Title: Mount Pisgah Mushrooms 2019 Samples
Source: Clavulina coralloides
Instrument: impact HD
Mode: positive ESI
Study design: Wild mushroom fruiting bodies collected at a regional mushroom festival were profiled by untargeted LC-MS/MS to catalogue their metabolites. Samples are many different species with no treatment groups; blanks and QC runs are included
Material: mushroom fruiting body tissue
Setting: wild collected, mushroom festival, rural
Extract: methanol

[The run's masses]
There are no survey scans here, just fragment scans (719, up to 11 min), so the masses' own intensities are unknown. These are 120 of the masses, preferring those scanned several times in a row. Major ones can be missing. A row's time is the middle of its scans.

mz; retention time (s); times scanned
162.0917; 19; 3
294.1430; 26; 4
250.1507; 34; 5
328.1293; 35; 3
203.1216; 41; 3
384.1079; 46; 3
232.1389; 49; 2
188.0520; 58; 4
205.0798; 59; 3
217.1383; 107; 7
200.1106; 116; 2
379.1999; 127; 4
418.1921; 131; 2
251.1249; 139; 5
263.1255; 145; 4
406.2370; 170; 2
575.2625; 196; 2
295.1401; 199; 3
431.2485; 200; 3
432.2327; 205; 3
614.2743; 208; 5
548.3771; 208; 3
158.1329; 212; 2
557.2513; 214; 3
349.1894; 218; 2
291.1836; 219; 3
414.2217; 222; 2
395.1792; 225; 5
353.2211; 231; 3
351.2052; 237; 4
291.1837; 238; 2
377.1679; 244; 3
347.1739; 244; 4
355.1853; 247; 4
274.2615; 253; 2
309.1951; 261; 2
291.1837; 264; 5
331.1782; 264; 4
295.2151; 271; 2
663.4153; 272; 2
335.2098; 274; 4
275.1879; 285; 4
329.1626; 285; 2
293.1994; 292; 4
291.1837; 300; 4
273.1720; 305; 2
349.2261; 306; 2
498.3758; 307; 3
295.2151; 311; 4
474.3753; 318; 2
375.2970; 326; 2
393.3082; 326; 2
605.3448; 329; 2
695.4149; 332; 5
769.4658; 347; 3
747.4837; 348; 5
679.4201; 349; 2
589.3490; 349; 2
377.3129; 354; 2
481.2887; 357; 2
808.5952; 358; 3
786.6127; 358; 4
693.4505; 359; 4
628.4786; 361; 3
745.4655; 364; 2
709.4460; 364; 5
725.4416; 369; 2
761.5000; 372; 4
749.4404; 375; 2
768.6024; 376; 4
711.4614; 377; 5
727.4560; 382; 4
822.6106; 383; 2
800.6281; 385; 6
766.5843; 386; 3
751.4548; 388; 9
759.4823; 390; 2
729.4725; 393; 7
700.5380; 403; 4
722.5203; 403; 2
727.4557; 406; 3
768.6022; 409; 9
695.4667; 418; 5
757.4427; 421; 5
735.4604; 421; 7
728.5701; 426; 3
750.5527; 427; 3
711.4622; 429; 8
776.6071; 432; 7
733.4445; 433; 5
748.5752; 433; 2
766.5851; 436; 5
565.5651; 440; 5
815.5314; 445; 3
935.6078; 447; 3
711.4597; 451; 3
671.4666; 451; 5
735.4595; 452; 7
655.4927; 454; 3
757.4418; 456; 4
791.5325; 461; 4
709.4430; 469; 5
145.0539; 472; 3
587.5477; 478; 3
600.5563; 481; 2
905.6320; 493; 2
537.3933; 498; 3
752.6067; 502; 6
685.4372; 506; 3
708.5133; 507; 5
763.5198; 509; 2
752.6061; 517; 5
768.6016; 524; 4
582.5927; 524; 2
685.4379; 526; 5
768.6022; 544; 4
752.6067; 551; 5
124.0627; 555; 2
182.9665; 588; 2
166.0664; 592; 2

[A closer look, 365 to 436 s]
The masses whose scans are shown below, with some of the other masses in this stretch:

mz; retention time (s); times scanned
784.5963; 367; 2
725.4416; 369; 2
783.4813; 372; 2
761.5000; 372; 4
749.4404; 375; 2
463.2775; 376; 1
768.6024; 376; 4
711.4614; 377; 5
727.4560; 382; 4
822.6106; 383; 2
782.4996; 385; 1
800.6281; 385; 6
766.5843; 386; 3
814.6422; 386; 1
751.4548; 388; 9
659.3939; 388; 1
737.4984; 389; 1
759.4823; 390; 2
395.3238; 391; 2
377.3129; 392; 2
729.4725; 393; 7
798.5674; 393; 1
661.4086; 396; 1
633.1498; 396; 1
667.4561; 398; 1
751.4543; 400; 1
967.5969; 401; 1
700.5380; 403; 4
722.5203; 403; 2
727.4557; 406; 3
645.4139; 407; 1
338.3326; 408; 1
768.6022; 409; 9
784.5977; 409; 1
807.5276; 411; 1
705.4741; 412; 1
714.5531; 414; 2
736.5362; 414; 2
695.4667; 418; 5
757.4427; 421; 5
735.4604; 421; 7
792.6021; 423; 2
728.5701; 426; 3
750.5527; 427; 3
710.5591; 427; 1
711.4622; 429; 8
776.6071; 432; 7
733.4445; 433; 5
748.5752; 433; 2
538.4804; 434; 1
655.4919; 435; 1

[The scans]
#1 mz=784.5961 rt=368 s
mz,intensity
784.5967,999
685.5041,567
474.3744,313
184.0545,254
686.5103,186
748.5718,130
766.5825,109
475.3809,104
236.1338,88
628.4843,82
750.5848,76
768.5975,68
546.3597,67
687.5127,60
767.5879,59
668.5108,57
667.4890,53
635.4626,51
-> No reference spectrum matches. Formula: undetermined. Losses from the precursor: H2O to 766.5825, 2 H2O to 748.5718.

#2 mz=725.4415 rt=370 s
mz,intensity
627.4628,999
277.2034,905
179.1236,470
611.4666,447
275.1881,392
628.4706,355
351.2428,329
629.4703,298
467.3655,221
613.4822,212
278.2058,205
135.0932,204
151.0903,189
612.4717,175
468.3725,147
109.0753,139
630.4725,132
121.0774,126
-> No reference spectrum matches. Formula: undetermined. Losses from the precursor: H3PO4 to 627.4628. Small ions: 109.0753 C6H9N2+.

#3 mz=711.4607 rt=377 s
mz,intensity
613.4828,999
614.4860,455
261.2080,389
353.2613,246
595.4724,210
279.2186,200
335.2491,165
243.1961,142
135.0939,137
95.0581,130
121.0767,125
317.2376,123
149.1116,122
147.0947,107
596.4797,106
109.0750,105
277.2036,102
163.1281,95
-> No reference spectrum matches. Formula: undetermined. Losses from the precursor: H3PO4 to 613.4828.

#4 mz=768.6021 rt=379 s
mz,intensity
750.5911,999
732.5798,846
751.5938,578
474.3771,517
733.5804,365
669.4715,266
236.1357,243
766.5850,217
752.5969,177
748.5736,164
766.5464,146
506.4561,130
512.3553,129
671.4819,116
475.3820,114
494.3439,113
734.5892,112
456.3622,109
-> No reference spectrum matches. Formula: undetermined. Losses from the precursor: H2O to 750.5911, 2 H2O to 732.5798.

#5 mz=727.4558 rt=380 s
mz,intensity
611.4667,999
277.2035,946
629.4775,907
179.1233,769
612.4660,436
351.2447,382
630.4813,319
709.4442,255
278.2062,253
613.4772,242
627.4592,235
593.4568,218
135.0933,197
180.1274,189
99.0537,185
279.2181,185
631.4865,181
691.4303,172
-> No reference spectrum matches. Formula: undetermined. Losses from the precursor: H2O to 709.4442, 2 H2O to 691.4303, H3PO4 to 629.4775.

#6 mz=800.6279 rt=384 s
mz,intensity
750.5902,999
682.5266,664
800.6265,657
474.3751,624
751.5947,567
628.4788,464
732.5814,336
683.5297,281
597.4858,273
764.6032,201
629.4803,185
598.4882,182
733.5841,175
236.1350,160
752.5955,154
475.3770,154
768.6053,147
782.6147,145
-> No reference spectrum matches. Formula: undetermined. Losses from the precursor: H2O to 782.6147, 2 H2O to 764.6032.

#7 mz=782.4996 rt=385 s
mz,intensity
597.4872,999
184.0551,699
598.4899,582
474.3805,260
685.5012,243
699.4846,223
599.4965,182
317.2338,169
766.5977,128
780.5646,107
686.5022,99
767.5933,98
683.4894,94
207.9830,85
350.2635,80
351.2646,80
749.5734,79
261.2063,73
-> Level 3: PS 36:5 | C42H72NO10P | [M+H]+. Only the total of carbons and double bonds is known.
Peaks: m/z 261.2063 C14H29O4+; m/z 317.2338 C17H33O5+; m/z 351.2646 C18H40O4P+; m/z 474.3805 C26H52NO6+; m/z 683.4894 C42H67O7+; m/z 685.5012 C42H69O7+ (H4NO3P lost)

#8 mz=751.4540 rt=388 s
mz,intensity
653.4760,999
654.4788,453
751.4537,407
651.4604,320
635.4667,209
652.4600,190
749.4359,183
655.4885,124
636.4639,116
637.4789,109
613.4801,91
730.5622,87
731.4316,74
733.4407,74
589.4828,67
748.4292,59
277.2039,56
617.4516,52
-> Tentatively the lipid PA 36:4;O2 (C39H69O10P, [M+Na]+).

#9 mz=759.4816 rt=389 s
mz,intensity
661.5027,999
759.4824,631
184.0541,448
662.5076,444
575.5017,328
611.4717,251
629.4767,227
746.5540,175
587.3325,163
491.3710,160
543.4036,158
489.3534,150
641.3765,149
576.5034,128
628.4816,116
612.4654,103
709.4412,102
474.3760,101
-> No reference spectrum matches. Formula: undetermined. Losses from the precursor: H3PO4 to 661.5027.

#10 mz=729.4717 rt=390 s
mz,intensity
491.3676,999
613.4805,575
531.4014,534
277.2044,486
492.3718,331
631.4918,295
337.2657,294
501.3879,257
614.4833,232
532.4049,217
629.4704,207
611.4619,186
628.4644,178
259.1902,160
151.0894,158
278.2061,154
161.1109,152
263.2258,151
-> Best ion formula, uncertain: C39H70O10P+. Another ion of the same compound would help confirm this.

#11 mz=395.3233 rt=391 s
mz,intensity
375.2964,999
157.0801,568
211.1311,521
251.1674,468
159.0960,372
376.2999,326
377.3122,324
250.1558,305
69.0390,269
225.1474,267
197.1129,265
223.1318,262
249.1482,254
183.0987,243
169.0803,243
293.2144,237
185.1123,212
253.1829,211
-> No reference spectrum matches. Formula: undetermined. Losses from the precursor: H2O to 377.3122.

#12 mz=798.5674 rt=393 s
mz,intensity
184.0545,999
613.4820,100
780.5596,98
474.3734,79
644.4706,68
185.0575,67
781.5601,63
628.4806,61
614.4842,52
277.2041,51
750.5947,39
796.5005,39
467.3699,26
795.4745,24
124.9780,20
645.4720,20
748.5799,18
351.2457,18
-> Best ion formula, uncertain: C44H81NO9P+. Another ion of the same compound would help confirm this. Some main peaks are unassigned, so the spectrum may be mixed.

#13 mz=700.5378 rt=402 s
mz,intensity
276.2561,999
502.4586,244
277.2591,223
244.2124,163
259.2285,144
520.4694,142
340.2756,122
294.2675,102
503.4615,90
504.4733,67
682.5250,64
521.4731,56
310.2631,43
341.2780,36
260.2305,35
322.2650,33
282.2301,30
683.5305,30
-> Best ion formula, uncertain: C39H74NO9+. Some main peaks are unassigned, so the spectrum may be mixed.

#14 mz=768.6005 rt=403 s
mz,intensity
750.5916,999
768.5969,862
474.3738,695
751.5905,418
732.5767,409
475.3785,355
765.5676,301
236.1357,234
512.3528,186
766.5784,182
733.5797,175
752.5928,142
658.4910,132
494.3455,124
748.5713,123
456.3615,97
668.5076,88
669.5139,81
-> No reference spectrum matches. Formula: undetermined. Losses from the precursor: 2 H2O to 732.5767.

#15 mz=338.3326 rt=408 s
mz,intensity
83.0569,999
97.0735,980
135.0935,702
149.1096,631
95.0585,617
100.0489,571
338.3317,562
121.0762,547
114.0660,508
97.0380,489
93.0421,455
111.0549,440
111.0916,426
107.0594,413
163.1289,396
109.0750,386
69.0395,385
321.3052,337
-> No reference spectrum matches. Formula: undetermined. Losses from the precursor: NH3 to 321.3052. Small ions: 121.0762 C7H9N2+, 114.0660 C4H8N3O+, 111.0916 C6H11N2+, 111.0549 C5H7N2O+.

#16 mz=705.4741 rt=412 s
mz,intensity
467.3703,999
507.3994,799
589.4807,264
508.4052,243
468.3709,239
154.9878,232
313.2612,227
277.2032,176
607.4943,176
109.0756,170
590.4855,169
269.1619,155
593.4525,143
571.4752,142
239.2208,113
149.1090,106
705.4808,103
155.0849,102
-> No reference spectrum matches. Formula: undetermined. Losses from the precursor: H3PO4 to 607.4943. Small ions: 155.0849 C12H11+, 109.0756 C6H9N2+.

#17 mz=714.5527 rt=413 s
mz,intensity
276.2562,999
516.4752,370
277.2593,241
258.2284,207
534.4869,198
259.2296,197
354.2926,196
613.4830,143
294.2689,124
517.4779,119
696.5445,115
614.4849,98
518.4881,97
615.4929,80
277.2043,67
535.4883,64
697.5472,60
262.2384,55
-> Best ion formula, uncertain: C40H76NO9+. Some main peaks are unassigned, so the spectrum may be mixed.

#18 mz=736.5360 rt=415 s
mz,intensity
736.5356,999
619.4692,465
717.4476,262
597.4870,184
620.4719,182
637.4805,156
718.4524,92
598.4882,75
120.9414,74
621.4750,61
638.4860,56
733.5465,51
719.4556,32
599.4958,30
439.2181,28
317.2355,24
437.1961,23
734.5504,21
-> Tentatively the lipid HexCer 34:2;O3 (C40H75NO9, [M+Na]+). Another ion of the same compound would help confirm this.

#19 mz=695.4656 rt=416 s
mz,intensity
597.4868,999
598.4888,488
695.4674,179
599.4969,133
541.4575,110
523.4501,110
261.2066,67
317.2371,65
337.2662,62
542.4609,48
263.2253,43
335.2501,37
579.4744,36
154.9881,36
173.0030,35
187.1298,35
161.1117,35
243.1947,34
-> Best ion formula, uncertain: C39H68O8P+.
Peaks: m/z 261.2066 C14H29O4+; m/z 597.4868 C39H65O4+ (H3PO4 lost); m/z 695.4674 C39H68O8P+ (precursor)

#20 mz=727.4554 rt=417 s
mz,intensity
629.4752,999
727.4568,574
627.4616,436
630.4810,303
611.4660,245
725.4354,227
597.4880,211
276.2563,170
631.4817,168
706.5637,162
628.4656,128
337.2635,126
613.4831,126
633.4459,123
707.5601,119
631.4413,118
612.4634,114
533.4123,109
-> Best ion formula, uncertain: C37H69NaO10P+.

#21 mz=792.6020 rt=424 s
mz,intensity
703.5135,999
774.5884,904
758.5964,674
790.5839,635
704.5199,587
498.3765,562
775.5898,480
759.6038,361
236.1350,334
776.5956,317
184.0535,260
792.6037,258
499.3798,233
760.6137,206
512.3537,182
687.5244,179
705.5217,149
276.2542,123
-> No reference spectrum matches. Formula: undetermined. Losses from the precursor: H2O to 774.5884.

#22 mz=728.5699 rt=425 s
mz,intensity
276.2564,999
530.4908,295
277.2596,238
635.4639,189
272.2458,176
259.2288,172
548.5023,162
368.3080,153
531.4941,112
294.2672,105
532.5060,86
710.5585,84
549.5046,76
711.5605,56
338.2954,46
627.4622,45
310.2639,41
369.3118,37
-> Best ion formula, uncertain: C41H78NO9+. This scan alone may not settle the call. Some main peaks are unassigned, so the spectrum may be mixed.

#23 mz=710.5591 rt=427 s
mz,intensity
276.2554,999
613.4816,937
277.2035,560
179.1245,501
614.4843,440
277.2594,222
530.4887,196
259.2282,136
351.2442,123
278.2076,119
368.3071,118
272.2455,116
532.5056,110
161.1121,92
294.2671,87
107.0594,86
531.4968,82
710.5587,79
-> Best ion formula, uncertain: C41H76NO8+. This scan alone may not settle the call.

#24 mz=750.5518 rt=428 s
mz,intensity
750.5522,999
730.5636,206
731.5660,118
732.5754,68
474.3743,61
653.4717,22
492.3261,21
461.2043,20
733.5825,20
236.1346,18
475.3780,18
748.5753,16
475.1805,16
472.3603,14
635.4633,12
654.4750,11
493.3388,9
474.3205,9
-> Best ion formula, uncertain: C41H77NNaO9+. This scan alone may not settle the call.

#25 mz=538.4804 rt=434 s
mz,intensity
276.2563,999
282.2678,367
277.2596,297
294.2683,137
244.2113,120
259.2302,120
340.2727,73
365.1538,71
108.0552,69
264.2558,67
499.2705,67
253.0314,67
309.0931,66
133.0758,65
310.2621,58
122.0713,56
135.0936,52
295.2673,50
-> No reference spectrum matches. Formula: undetermined. Small ions: 133.0758 C8H9N2+, 122.0713 C6H8N3+, 108.0552 C5H6N3+.

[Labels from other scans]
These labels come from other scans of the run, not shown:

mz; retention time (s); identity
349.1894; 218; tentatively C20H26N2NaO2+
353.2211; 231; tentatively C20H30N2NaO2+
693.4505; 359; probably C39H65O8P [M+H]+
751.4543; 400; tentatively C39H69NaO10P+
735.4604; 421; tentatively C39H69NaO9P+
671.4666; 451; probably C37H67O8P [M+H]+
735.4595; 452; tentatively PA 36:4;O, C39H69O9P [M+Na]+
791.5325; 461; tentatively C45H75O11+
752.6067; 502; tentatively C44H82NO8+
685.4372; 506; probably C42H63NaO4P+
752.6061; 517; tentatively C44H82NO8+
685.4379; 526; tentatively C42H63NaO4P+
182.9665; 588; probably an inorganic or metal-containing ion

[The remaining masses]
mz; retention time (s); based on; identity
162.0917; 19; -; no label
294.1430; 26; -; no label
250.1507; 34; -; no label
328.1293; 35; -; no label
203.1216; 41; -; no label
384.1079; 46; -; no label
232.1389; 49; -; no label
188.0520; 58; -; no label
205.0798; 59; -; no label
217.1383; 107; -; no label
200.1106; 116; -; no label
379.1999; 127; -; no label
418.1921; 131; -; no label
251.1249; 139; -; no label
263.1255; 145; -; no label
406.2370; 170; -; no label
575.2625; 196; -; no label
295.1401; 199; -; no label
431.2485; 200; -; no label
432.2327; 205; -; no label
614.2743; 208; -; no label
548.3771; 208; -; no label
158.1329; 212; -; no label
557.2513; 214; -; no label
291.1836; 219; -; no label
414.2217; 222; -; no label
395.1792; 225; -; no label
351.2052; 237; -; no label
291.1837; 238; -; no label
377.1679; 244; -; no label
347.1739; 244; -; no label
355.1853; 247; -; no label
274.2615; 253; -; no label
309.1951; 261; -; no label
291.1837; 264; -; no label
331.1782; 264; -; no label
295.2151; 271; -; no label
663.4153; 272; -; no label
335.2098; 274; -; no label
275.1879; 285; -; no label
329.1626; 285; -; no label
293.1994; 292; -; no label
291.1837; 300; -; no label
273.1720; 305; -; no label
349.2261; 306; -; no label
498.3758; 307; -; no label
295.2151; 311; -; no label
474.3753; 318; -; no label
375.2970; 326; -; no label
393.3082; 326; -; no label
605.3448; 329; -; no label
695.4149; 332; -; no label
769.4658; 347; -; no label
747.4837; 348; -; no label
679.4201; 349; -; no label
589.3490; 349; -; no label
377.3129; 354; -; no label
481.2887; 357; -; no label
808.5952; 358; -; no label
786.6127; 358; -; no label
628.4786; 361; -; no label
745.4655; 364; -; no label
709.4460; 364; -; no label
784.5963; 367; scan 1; no label
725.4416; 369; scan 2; no label
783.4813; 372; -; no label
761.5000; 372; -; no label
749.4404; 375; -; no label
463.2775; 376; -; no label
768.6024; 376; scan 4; no label
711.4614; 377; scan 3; no label
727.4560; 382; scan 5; no label
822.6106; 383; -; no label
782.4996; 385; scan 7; PS 36:5, C42H72NO10P [M+H]+
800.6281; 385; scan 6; no label
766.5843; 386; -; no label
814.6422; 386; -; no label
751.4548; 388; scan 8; tentatively PA 36:4;O2, C39H69O10P [M+Na]+
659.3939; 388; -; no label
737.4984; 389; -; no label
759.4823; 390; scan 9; no label
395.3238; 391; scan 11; no label
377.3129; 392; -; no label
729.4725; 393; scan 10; tentatively C39H70O10P+
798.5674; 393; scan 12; tentatively C44H81NO9P+ (the spectrum may be mixed)
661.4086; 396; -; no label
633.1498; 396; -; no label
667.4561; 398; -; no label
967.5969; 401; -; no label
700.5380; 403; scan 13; tentatively C39H74NO9+ (the spectrum may be mixed)
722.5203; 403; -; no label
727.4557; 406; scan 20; tentatively C37H69NaO10P+
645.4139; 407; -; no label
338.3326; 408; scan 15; no label
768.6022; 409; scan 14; no label
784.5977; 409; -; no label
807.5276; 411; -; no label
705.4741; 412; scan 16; no label
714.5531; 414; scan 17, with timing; probably [M+H]+ of the molecule that gives 736.5362 (tentatively HexCer 34:2;O3)
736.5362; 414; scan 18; tentatively HexCer 34:2;O3, C40H75NO9 [M+Na]+
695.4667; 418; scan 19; tentatively C39H68O8P+
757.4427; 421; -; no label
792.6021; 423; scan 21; no label
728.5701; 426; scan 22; tentatively C41H78NO9+ (the spectrum may be mixed)
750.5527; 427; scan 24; tentatively C41H77NNaO9+
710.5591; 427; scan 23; tentatively C41H76NO8+
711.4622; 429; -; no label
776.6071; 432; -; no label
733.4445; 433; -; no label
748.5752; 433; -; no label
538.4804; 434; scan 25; no label
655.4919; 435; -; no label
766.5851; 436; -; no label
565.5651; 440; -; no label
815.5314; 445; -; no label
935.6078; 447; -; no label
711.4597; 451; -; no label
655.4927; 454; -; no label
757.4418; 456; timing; probably [M+2Na-H]+ of the molecule that gives 735.4595 (tentatively PA 36:4;O)
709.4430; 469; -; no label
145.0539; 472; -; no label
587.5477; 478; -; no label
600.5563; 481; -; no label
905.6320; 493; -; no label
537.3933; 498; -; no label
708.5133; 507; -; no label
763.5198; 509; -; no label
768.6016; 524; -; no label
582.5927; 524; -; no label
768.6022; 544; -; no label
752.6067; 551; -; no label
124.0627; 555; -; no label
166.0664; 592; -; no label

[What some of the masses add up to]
- At 414 s, 2 masses probably come from one molecule, tentatively HexCer 34:2;O3 (C40H75NO9): 736.5362 [M+Na]+ and 714.5531 [M+H]+.
- At 452 s, 2 masses probably come from one molecule, tentatively PA 36:4;O (C39H69O9P): 735.4595 [M+Na]+ and 757.4418 [M+2Na-H]+.